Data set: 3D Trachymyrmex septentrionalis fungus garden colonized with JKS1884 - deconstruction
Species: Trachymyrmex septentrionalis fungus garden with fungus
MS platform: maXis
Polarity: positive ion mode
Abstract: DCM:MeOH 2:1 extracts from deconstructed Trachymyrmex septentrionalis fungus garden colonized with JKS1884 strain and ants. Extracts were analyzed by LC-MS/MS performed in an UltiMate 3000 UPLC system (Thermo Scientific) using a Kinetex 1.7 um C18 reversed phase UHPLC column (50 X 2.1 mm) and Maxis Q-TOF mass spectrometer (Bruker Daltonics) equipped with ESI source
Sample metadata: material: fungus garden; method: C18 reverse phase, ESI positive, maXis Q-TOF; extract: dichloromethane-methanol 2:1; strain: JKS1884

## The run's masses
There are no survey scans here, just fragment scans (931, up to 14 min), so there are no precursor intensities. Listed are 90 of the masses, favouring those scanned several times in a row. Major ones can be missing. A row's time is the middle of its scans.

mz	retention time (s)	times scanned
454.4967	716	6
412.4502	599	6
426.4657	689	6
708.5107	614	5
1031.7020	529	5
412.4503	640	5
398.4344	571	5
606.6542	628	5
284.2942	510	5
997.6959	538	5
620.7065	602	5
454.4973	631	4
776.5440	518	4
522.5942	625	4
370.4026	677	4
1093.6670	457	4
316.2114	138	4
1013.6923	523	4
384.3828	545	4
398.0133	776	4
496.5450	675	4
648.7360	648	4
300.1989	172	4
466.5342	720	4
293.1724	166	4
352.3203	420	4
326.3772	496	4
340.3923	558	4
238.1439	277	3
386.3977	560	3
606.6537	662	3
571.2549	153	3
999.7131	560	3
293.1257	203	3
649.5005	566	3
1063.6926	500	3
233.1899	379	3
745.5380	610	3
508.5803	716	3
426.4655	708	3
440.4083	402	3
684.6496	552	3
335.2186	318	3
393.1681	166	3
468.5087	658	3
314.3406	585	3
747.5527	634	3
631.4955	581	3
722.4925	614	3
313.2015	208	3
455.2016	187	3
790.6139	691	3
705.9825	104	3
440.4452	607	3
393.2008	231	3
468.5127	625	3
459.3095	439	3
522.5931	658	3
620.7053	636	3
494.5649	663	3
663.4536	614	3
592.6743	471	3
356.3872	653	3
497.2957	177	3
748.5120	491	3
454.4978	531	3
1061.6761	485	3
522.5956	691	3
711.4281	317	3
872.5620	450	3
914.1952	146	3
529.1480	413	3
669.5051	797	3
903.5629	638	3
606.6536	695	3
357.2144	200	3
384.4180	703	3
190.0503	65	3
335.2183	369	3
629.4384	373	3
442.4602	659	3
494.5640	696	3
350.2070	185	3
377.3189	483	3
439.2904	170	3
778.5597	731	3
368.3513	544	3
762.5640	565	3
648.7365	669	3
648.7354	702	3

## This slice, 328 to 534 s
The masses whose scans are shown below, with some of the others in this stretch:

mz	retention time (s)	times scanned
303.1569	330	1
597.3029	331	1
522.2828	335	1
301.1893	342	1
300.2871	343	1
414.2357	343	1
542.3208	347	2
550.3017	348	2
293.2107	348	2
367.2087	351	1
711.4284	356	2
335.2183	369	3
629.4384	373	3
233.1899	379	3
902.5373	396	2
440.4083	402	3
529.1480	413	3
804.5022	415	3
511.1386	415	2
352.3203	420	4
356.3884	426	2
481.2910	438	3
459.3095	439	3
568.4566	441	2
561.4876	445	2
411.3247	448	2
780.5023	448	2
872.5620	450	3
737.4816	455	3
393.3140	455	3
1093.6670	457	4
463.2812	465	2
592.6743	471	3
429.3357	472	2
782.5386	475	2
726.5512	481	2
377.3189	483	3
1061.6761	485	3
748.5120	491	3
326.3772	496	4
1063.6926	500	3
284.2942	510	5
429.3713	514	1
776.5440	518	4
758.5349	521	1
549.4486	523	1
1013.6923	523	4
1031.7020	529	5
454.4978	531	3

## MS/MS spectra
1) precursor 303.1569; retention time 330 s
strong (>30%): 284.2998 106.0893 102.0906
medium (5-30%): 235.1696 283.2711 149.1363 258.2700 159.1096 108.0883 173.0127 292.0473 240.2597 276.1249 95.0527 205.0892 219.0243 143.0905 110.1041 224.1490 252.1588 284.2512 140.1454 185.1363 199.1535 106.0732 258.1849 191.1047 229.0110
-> Ion formula probably C16H24NaO4+. A better scan would help confirm this.

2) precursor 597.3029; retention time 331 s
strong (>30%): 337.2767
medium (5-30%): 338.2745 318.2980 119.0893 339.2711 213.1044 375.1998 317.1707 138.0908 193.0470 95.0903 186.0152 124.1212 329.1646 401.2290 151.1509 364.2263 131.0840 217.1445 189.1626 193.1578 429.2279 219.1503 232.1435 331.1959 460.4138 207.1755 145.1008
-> Ion formula probably C27H50O12P+. A better scan would help confirm this.

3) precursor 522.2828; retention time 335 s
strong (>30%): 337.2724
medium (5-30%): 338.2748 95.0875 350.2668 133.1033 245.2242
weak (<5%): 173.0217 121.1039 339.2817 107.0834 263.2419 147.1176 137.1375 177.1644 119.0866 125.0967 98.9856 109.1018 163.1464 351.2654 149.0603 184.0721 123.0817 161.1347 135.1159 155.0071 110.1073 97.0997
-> Ion formula probably C24H45NO9P+. A better scan would help confirm this.

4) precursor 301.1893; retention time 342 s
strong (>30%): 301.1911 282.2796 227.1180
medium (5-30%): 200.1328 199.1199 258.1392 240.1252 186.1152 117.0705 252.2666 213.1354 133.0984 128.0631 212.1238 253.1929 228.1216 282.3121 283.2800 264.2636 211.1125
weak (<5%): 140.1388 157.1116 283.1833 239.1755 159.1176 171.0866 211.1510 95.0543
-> Ion formula probably C18H25N2O2+. A better scan would help confirm this.

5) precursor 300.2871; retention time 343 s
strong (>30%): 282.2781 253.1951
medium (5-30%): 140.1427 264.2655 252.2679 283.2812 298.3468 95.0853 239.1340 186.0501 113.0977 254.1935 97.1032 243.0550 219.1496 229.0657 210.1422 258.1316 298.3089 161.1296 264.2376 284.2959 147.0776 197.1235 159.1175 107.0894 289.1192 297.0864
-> Losses from the precursor: H2O to 282.2781. Fragments with one fitting formula: 140.1427 C9H18N+, 95.0853 C7H11+.

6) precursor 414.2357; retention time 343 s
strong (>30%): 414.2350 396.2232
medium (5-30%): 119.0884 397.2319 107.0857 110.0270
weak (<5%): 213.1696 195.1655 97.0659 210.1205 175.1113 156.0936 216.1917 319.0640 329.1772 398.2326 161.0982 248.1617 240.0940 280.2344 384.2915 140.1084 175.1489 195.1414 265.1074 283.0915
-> Ion formula C21H33N3NaO4+; adduct and structure open. This ion alone may not settle the call.

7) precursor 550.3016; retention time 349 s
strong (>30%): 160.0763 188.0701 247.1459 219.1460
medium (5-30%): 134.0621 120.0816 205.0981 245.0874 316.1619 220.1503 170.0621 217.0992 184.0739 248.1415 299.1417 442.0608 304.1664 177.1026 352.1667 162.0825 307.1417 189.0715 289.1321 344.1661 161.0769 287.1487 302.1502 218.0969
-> C30H40N5O5+; most likely C30H39N5O5 as [M+H]+. No structure assigned. (p = 0.79).
Annotated peaks: 352.1667 = C20H22N3O3+ (loss of C10H18N2O2); 344.1661 = C23H22NO2+; 316.1619 = C12H22N5O5+; 307.1417 = C14H19N4O4+; 304.1664 = C16H22N3O3+; 302.1502 = C16H20N3O3+; 247.1459 = C14H19N2O2+; 245.0874 = C8H13N4O5+; 219.1460 = C8H19N4O3+; 218.0969 = C16H12N+; 205.0981 = C11H13N2O2+; 188.0701 = C11H10NO2+; 177.1026 = C10H13N2O+; 160.0763 = C10H10NO+; 120.0816 = C8H10N+

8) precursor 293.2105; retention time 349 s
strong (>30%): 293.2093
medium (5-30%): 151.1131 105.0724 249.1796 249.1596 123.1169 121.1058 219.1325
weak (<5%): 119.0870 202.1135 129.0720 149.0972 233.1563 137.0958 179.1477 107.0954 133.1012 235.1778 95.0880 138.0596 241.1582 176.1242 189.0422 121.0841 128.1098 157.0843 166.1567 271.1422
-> Fragments with one fitting formula: 149.0972 C10H13O+, 133.1012 C10H13+, 123.1169 C9H15+.

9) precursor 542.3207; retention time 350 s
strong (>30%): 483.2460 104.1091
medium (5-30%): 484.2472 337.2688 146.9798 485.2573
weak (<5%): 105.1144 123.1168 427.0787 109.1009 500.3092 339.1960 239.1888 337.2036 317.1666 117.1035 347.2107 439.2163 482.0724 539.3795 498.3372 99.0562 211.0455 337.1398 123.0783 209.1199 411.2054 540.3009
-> Ion formula probably C26H50NNaO7P+. A better scan would help confirm this.

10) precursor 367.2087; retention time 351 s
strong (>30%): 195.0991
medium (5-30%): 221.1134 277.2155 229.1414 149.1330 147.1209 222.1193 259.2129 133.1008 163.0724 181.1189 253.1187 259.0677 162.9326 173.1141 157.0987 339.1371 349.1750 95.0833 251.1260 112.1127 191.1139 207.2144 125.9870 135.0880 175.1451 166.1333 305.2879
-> Ion formula probably C18H32NaO6+. (p = 0.84).
Annotated peaks: 251.1260 = C12H20NaO4+ (loss of C6H12O2); 229.1414 = C10H22NaO4+ (loss of C8H10O2); 195.0991 = C9H16NaO3+ (loss of C9H16O3); 163.0724 = C8H12NaO2+; 149.1330 = C11H17+; 133.1008 = C10H13+

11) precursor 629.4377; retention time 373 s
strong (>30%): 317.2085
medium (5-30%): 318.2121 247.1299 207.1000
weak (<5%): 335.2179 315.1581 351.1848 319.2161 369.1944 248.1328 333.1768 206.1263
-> Ion formula C36H62NaO7+; adduct and structure open. This ion alone may not settle the call. (p = 0.90).
Annotated peaks: 317.2085 = C18H30NaO3+; 247.1299 = C13H20NaO3+; 207.1000 = C10H16NaO3+

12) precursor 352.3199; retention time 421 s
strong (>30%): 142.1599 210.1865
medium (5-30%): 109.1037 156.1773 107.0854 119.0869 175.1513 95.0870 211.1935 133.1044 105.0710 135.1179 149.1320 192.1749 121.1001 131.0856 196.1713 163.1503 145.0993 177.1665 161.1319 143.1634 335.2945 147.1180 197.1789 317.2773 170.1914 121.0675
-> Ion formula C22H42NO2+; adduct and structure open. (p = 0.99).
Annotated peaks: 335.2945 = C22H39O2+ (loss of NH3); 210.1865 = C13H24NO+ (loss of C9H18O); 192.1749 = C13H22N+ (loss of C9H20O2); 170.1914 = C11H24N+ (loss of C11H18O2); 161.1319 = C12H17+; 149.1320 = C11H17+; 147.1180 = C11H15+; 142.1599 = C9H20N+; 135.1179 = C10H15+; 131.0856 = C10H11+; 107.0854 = C8H11+; 105.0710 = C8H9+

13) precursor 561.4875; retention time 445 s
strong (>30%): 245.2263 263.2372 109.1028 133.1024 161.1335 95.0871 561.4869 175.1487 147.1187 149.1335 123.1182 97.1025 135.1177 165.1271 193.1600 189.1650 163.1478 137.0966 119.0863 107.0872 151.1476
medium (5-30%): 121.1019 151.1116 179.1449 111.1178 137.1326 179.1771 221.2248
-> Ion formula C36H65O4+; adduct and structure open. (p = 1.00).
Annotated peaks: 561.4869 = C36H65O4+ precursor; 263.2372 = C18H31O+; 245.2263 = C18H29+; 193.1600 = C13H21O+; 189.1650 = C14H21+; 175.1487 = C13H19+; 165.1271 = C11H17O+; 163.1478 = C12H19+; 161.1335 = C12H17+; 151.1476 = C11H19+; 151.1116 = C10H15O+; 149.1335 = C11H17+; 137.1326 = C10H17+; 137.0966 = C9H13O+; 135.1177 = C10H15+; 133.1024 = C10H13+; 121.1019 = C9H13+; 119.0863 = C9H11+; 111.1178 = C8H15+

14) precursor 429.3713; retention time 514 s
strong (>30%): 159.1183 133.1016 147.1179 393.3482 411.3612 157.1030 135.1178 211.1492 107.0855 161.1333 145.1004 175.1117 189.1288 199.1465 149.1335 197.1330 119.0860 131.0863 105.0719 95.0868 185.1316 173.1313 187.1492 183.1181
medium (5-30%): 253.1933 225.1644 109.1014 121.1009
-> Ion formula C29H49O2+; adduct and structure open. (p = 1.00).
Annotated peaks: 411.3612 = C29H47O+ (loss of H2O); 225.1644 = C17H21+; 211.1492 = C16H19+; 197.1330 = C15H17+; 189.1288 = C13H17O+; 187.1492 = C14H19+; 183.1181 = C14H15+; 175.1117 = C12H15O+; 161.1333 = C12H17+; 149.1335 = C11H17+; 147.1179 = C11H15+; 135.1178 = C10H15+; 133.1016 = C10H13+; 131.0863 = C10H11+; 121.1009 = C9H13+; 119.0860 = C9H11+; 109.1014 = C8H13+; 107.0855 = C8H11+

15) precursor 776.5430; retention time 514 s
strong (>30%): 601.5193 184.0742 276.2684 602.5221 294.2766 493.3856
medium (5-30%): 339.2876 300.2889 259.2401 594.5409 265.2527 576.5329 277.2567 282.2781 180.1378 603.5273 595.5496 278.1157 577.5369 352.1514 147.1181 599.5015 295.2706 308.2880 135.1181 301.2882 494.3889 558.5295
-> No annotation.

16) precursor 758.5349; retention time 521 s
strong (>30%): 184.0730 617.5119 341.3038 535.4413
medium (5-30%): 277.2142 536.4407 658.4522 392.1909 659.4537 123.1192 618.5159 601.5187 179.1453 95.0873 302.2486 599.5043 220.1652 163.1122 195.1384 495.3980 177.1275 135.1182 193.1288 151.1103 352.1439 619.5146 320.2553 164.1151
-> Ion formula probably C41H77NO9P+. (p = 0.81).
Annotated peaks: 659.4537 = C35H66NO8P+•; 617.5119 = C39H69O5+ (loss of C2H8NO4P); 601.5187 = C39H69O4+ (loss of C2H8NO5P); 599.5043 = C39H67O4+; 495.3980 = C30H56O3P+; 352.1439 = C18H25O5P+•; 341.3038 = C21H41O3+; 302.2486 = C20H32NO+; 195.1384 = C12H19O2+; 184.0730 = C5H15NO4P+; 177.1275 = C12H17O+; 163.1122 = C11H15O+

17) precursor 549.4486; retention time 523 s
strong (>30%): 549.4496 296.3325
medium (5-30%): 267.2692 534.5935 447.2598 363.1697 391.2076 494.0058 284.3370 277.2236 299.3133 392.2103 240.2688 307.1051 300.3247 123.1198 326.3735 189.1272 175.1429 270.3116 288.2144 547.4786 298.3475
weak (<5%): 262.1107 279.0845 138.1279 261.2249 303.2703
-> Ion formula C32H62NaO5+; adduct and structure open. This ion alone may not settle the call.

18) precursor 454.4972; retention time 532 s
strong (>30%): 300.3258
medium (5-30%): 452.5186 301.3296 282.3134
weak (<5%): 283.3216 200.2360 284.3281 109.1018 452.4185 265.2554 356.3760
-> Ion formula probably C30H64NO+. (p = 0.81).
Annotated peaks: 300.3258 = C19H42NO+ (loss of C11H22)

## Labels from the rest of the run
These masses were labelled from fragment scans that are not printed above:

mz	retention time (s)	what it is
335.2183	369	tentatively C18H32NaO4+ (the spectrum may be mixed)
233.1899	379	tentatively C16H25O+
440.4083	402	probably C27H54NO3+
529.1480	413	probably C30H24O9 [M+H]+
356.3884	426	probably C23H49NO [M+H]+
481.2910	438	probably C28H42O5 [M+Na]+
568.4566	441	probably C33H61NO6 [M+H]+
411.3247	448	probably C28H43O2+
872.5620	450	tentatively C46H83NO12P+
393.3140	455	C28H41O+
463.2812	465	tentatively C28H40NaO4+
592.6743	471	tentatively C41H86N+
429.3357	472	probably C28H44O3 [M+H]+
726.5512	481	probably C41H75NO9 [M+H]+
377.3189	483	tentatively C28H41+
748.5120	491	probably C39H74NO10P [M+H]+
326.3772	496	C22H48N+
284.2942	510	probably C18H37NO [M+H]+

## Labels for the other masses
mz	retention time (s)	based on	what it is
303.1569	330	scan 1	tentatively C16H24NaO4+
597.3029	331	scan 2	tentatively C27H50O12P+
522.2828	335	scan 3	tentatively C24H45NO9P+
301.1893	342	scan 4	tentatively C18H25N2O2+
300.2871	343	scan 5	not assigned
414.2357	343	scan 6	probably C21H33N3NaO4+
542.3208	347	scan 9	tentatively C26H50NNaO7P+
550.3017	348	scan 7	probably C30H39N5O5 [M+H]+
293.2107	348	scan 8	not assigned
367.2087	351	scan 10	tentatively C18H32NaO6+
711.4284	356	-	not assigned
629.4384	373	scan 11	probably C36H62NaO7+
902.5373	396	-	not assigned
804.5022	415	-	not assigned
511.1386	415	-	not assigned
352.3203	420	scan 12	C22H42NO2+
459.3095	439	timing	probably [M+H]+ of the molecule that gives 481.2910 (C28H42O5)
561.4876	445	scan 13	C36H65O4+
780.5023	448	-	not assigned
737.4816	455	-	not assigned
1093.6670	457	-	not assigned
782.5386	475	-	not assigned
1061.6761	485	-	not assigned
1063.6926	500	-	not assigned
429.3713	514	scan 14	C29H49O2+
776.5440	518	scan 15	not assigned
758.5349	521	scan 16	tentatively C41H77NO9P+
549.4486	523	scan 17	probably C32H62NaO5+
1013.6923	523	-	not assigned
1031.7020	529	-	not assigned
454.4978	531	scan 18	tentatively C30H64NO+

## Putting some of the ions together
- At 438 s, 2 masses probably come from one molecule, C28H42O5: 481.2910 [M+Na]+ and 459.3095 [M+H]+.